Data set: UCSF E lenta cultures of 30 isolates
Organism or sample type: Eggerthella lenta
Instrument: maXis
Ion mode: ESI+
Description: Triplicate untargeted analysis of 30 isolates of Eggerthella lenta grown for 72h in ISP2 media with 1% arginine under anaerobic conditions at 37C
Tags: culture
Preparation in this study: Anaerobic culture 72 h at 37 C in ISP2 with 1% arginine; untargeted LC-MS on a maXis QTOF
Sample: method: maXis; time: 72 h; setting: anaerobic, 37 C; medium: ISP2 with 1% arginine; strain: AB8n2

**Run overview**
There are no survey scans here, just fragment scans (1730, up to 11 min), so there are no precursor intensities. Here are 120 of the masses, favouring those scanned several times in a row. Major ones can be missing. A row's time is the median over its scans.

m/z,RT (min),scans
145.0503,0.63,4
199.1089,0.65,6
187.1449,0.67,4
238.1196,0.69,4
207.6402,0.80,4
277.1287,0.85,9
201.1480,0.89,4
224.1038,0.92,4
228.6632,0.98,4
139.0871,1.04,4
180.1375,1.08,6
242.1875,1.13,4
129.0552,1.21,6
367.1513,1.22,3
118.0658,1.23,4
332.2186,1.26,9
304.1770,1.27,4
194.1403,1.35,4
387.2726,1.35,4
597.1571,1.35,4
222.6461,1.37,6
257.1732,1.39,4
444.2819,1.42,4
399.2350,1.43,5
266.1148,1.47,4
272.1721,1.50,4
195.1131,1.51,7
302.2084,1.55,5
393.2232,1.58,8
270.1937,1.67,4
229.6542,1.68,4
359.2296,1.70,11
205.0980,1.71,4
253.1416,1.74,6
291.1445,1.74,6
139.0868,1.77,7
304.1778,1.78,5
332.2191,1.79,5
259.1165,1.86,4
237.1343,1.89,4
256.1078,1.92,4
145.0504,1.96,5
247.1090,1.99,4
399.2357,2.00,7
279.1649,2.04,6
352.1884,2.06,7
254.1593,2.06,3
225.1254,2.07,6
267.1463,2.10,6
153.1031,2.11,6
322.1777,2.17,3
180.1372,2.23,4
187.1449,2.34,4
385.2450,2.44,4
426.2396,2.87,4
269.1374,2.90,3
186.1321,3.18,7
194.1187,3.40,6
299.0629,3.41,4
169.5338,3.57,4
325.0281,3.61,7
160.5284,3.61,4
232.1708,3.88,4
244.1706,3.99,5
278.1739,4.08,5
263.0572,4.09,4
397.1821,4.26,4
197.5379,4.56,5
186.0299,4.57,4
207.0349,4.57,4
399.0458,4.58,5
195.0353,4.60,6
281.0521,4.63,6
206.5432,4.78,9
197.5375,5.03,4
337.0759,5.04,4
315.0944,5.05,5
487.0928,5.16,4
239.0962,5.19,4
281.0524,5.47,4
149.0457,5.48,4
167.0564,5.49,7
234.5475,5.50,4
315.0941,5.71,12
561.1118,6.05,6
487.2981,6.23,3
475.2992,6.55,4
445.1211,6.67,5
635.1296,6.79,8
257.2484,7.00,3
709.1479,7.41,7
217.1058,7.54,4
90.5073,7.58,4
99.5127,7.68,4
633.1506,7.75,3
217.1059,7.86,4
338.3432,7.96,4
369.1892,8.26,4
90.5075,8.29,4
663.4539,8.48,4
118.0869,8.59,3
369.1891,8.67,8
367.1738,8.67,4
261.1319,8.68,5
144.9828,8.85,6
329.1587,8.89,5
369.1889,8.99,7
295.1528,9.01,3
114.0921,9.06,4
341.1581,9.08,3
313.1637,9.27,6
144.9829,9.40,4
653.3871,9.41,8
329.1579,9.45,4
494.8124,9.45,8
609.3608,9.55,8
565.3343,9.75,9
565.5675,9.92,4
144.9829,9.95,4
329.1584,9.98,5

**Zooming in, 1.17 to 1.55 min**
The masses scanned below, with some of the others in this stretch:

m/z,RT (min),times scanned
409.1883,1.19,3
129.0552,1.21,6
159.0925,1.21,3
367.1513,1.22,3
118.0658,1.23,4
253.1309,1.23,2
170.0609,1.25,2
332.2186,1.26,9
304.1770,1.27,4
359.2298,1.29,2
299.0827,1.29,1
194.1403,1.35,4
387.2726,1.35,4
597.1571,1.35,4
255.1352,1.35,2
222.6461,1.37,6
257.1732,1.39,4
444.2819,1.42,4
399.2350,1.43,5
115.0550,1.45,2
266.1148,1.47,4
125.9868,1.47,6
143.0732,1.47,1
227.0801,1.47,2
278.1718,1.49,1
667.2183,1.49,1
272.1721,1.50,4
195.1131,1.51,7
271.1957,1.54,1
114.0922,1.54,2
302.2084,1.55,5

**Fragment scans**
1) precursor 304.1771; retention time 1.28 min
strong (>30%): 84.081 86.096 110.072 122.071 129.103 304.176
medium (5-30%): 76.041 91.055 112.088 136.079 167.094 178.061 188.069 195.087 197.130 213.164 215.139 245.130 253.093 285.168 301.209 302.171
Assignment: Tentatively N=C(N)NCCCC1NC(=O)C(Cc2ccccc2)NC1=O or a related isomer (C15H21N5O2, [M+H]+). Estimated probability 0.66. Likely class: Carboxylic acids and derivatives. This scan alone may not settle the call.
Fragment ions: 84.081 C5H10N+; 86.096 C5H12N+; 91.055 C7H7+; 110.072 C5H8N3+; 122.071 C6H8N3+; 129.103 C6H13N2O+; 167.094 C7H11N4O+; 178.061 C8H8N3O2+; 188.069 C9H8N4O+•; 195.087 C8H11N4O2+; 245.130 C14H17N2O2+ (CH5N3 lost)

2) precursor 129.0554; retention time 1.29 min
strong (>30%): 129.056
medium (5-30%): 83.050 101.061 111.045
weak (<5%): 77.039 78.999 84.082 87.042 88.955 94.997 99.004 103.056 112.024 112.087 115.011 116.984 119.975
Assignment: Losses from the precursor: H2O to 111.045, CO to 101.061, CH2O2 to 83.050. Fragments with one fitting formula: 111.045 C6H7O2+.

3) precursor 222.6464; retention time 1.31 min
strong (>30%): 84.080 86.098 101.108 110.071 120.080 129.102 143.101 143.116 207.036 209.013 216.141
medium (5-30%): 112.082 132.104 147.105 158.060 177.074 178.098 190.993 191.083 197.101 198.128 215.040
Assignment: Not annotated.

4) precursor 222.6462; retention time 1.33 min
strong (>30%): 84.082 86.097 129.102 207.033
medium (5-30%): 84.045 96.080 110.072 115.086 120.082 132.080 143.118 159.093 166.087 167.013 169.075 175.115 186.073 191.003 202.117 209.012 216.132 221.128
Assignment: Not annotated.

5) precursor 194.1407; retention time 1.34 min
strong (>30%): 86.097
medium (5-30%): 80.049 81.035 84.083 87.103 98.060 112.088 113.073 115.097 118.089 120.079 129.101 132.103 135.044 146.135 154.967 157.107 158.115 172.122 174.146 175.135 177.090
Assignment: Tentative composition C9H16N5+. This scan alone may not settle the call.

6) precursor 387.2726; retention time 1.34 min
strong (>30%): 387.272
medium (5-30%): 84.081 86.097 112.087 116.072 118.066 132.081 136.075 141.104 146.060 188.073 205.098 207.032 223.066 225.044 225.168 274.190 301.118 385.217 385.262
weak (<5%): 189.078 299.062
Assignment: Ion C17H35N6O4+, likely [M+H]+ of C17H34N6O4; structure open. This scan alone may not settle the call. Estimated probability 0.84.
Fragment ions: 84.081 C5H10N+; 86.097 C5H12N+; 112.087 C5H10N3+; 116.072 C5H10NO2+; 118.066 C8H8N+; 132.081 C9H10N+; 136.075 C8H10NO+; 146.060 C9H8NO+; 205.098 C11H13N2O2+; 225.168 C6H21N6O3+; 387.272 C17H35N6O4+ (precursor)

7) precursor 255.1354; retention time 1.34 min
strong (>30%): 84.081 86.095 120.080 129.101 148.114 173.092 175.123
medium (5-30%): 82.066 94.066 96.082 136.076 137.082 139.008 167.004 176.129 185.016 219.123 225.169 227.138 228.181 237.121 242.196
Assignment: Tentative composition C12H19N2O4+. Estimated probability 0.56.
Fragment ions: 82.066 C5H8N+; 84.081 C5H10N+; 94.066 C6H8N+; 96.082 C6H10N+; 120.080 C8H10N+; 136.076 C8H10NO+; 137.082 C5H13O4+; 173.092 C7H13N2O3+ (C5H6O lost); 175.123 C11H15N2+ (CH4O4 lost); 227.138 C11H19N2O3+ (CO lost)

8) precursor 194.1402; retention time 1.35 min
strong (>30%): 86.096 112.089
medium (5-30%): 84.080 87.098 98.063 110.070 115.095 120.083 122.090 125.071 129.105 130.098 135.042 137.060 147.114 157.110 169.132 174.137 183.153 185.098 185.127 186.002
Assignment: Tentative composition C8H20NO4+. This scan alone may not settle the call. Estimated probability 0.82.
Fragment ions: 84.080 C5H10N+; 86.096 C5H12N+

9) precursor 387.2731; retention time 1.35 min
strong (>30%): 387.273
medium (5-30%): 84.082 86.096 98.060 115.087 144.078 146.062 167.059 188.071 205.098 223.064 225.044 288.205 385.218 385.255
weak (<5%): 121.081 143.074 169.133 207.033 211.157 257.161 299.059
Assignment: Fragments with one fitting formula: 115.087 C5H11N2O+, 86.096 C5H12N+, 84.082 C5H10N+. Often a marker: 86.096 (leucine or isoleucine immonium), 84.082 (lysine or pipecolate immonium); isomers are possible.

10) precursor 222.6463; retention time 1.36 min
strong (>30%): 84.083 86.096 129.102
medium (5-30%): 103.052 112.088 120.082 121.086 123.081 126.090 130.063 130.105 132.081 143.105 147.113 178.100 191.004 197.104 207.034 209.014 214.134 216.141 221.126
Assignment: Unassigned.

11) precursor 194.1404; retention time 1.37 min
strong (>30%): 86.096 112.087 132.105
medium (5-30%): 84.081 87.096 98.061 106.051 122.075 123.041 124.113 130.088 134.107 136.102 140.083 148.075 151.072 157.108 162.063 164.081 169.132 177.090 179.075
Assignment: Ion C9H16N5+, likely [M+H]+ of C9H15N5; structure open. This scan alone may not settle the call. Estimated probability 0.81.
Fragment ions: 84.081 C5H10N+; 86.096 C5H12N+; 112.087 C5H10N3+ (C4H6N2 lost)

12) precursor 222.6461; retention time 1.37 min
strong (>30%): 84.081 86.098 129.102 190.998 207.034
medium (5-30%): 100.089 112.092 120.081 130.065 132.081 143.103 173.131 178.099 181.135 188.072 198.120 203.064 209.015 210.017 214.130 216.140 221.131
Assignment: No annotation.

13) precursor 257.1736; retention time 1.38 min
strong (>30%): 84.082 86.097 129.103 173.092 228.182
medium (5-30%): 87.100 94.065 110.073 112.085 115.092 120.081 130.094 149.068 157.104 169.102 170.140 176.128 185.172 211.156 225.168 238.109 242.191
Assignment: Fragments with one fitting formula: 120.081 C8H10N+, 94.065 C6H8N+, 86.097 C5H12N+. Often a marker: 120.081 (phenylalanine immonium), 86.097 (leucine or isoleucine immonium); isomers are possible.

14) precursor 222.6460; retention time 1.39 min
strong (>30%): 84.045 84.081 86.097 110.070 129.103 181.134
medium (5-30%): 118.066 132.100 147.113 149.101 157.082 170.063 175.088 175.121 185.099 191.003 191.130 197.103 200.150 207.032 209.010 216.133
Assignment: No annotation.

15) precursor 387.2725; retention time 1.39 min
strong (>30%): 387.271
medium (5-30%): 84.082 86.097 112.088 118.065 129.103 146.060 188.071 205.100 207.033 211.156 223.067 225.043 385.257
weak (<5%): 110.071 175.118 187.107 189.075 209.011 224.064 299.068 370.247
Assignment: Appears at about the same time as scan 11, and the two masses fit one molecule, C9H15N5, as [M+H]+ there and [2M+H]+ here. From this scan alone: Ion C17H35N6O4+, likely [M+H]+ of C17H34N6O4; structure open. This scan alone may not settle the call. Estimated probability 0.84.
Fragment ions: 84.082 C5H10N+; 86.097 C5H12N+; 110.071 C5H8N3+; 118.065 C8H8N+; 129.103 C6H13N2O+; 146.060 C9H8NO+; 187.107 C8H15N2O3+; 188.071 C11H10NO2+; 211.156 C10H19N4O+; 370.247 C17H32N5O4+ (NH3 lost); 387.271 C17H35N6O4+ (precursor)

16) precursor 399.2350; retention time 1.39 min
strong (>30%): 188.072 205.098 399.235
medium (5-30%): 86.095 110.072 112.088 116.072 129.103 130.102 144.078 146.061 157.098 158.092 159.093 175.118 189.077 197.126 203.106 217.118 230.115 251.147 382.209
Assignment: Tentatively Pyroglutamylisoleucylarginine, CCC(C)C(NC(=O)C1CCC(=O)N1)C(=O)NC(CCCN=C(N)N)C(=O)O or a related isomer (C17H30N6O5, [M+H]+). Estimated probability 0.64.
Fragment ions: 110.072 C5H8N3+; 112.088 C5H10N3+; 116.072 C5H10NO2+; 129.103 C6H13N2O+; 146.061 C9H8NO+; 157.098 C7H13N2O2+; 158.092 C6H12N3O2+; 175.118 C6H15N4O2+; 188.072 C11H10NO2+; 197.126 C5H17N4O4+; 205.098 C11H13N2O2+; 217.118 C9H17N2O4+; 251.147 C7H19N6O4+; 382.209 C17H28N5O5+ (NH3 lost); 399.235 C17H31N6O5+ (precursor)

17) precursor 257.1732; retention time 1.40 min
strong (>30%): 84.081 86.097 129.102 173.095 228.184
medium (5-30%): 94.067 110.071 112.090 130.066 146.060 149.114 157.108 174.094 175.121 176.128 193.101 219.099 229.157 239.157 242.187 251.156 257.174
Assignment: Fragments with one fitting formula: 110.071 C5H8N3+, 86.097 C5H12N+, 84.081 C5H10N+. Often a marker: 110.071 (histidine immonium), 86.097 (leucine or isoleucine immonium), 84.081 (lysine or pipecolate immonium); isomers are possible.

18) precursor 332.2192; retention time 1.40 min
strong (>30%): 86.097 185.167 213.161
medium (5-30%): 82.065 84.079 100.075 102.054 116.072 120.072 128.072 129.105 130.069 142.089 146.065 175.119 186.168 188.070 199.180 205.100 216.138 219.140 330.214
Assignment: The ion is C15H30N3O5+. This scan alone may not settle the call.

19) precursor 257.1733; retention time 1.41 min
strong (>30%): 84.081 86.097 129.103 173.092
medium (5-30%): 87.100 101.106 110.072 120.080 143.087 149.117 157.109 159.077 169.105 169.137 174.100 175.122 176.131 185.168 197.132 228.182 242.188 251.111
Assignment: Fragments with one fitting formula: 149.117 C7H17O3+, 120.080 C8H10N+, 86.097 C5H12N+, 84.081 C5H10N+. Often a marker: 86.097 (leucine or isoleucine immonium), 84.081 (lysine or pipecolate immonium); isomers are possible.

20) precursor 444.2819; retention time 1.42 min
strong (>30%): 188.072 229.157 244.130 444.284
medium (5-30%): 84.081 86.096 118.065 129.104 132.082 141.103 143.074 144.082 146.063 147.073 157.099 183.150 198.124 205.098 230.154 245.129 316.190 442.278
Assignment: Ion C20H38N5O6+, likely [M+H]+ of C20H37N5O6; structure open. This scan alone may not settle the call. Estimated probability 0.90.
Fragment ions: 84.081 C5H10N+; 86.096 C5H12N+; 118.065 C8H8N+; 141.103 C7H13N2O+; 143.074 C10H9N+•; 144.082 C10H10N+; 183.150 C10H19N2O+; 188.072 C11H10NO2+; 198.124 C9H16N3O2+; 205.098 C11H13N2O2+; 229.157 C11H21N2O3+; 230.154 C15H20NO+; 244.130 C10H18N3O4+

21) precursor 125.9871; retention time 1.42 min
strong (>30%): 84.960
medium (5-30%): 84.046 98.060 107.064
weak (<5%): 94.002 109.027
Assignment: Likely calcium adduct ion: CaC3H4NO2+. Estimated probability 0.65.

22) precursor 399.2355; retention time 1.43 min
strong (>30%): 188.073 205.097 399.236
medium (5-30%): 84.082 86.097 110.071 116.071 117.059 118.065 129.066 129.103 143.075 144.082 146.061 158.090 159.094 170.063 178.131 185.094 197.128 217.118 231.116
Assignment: Tentative composition C17H31N6O5+. Estimated probability 0.67.
Fragment ions: 84.082 C5H10N+; 86.097 C5H12N+; 110.071 C5H8N3+; 116.071 C5H10NO2+; 118.065 C8H8N+; 129.066 C5H9N2O2+; 129.103 C6H13N2O+; 144.082 C10H10N+; 146.061 C9H8NO+; 197.128 C10H17N2O2+; 205.097 C11H13N2O2+; 217.118 C9H17N2O4+

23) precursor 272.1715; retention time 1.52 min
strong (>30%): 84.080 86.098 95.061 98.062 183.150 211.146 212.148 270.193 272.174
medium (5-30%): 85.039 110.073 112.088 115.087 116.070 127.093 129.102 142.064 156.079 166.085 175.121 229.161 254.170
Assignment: Fragments with one fitting formula: 115.087 C5H11N2O+, 95.061 C5H7N2+, 85.039 C3H5N2O+, 84.080 C5H10N+. Often a marker: 84.080 (lysine or pipecolate immonium); isomers are possible.

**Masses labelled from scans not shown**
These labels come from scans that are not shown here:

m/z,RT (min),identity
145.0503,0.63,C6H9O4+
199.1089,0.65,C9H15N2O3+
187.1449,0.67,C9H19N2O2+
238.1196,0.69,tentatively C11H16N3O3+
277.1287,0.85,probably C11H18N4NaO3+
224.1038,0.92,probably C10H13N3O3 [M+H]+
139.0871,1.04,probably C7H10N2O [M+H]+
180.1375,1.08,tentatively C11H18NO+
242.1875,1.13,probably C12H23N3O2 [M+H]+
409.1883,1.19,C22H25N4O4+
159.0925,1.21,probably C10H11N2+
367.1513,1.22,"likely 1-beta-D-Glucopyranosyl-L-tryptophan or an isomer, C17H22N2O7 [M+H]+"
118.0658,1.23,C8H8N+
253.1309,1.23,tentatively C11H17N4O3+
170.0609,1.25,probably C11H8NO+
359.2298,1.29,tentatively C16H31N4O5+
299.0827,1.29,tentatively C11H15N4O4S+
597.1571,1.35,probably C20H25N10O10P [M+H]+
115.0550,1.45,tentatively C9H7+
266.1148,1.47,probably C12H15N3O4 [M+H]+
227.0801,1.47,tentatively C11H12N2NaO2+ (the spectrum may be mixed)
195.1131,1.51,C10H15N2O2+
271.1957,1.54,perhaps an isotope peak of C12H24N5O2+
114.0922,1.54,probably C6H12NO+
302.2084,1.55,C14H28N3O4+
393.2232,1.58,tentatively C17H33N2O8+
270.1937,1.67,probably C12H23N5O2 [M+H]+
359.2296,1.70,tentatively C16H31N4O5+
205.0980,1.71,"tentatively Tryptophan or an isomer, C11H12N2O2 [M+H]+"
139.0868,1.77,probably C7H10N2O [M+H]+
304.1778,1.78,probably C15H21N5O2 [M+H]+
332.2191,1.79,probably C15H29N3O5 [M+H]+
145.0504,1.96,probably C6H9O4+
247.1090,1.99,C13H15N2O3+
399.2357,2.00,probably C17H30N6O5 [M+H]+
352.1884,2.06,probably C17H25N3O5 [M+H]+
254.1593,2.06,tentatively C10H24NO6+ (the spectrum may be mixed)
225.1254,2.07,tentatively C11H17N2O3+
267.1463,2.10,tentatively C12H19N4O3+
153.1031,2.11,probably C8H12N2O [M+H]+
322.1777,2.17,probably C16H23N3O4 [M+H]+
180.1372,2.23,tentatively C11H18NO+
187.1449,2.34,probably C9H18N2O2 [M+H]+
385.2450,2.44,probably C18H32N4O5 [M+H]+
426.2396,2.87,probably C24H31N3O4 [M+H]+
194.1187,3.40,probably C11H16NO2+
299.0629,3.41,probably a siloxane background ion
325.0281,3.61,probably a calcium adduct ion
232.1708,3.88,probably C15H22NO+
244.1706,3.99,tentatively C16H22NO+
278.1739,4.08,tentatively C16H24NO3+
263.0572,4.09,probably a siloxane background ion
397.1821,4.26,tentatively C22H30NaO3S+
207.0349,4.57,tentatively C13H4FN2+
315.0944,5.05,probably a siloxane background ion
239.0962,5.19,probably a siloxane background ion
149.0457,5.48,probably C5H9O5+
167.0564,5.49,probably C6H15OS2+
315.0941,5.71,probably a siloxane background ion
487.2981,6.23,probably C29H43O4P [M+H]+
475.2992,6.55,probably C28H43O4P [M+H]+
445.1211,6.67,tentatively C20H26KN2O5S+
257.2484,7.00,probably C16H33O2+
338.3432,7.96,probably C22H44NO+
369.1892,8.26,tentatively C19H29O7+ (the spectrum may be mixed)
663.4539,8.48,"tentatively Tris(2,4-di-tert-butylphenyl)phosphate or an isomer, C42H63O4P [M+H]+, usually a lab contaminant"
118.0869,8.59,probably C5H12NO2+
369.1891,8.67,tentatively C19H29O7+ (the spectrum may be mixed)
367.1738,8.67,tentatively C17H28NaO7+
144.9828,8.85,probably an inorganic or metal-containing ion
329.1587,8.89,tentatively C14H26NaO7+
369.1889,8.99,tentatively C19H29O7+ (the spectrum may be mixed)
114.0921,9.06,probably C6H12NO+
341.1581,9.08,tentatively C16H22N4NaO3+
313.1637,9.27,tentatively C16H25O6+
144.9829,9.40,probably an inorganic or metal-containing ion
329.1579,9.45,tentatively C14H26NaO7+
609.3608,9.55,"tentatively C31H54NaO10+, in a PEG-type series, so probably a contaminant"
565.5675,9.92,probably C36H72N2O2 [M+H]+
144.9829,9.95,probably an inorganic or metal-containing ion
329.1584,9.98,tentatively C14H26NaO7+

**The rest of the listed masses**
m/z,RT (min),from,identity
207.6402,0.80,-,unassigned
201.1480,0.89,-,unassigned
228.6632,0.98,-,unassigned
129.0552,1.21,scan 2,unassigned
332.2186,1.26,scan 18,probably C15H30N3O5+
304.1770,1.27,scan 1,"tentatively N=C(N)NCCCC1NC(=O)C(Cc2ccccc2)NC1=O or an isomer, C15H21N5O2 [M+H]+"
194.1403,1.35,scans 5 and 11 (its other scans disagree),probably C9H15N5 [M+H]+
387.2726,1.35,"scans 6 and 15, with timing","probably C17H34N6O4 [M+H]+, though it may just be [2M+H]+ of the molecule that gives 194.1403 (C9H15N5)"
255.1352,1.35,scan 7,tentatively C12H19N2O4+
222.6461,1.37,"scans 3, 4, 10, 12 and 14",unassigned
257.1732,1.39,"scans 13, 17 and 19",unassigned
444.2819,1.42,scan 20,probably C20H37N5O6 [M+H]+
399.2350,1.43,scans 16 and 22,"tentatively Pyroglutamylisoleucylarginine or an isomer, C17H30N6O5 [M+H]+"
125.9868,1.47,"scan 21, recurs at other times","probably a calcium adduct ion (perhaps background, or a peak's tail)"
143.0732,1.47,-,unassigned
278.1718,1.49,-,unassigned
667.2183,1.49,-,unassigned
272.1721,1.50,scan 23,unassigned
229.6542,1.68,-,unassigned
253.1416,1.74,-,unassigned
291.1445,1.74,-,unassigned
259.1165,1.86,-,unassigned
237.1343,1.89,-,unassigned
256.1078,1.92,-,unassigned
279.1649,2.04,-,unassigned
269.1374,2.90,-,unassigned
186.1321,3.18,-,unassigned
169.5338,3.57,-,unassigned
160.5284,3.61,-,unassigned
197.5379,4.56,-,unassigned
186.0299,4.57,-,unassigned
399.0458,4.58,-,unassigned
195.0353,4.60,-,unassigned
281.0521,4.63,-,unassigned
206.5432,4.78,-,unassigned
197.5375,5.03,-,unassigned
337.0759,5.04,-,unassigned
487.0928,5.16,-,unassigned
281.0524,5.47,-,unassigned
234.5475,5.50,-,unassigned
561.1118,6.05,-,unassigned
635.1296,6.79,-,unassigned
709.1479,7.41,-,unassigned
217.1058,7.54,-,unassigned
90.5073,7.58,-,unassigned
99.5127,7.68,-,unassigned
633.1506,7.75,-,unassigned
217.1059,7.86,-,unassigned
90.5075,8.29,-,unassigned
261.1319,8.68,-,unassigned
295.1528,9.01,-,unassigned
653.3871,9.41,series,"likely an ethoxylated polymer, one of a series with steps of C2H4O"
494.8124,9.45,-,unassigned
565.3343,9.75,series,"likely an ethoxylated polymer, one of a series with steps of C2H4O"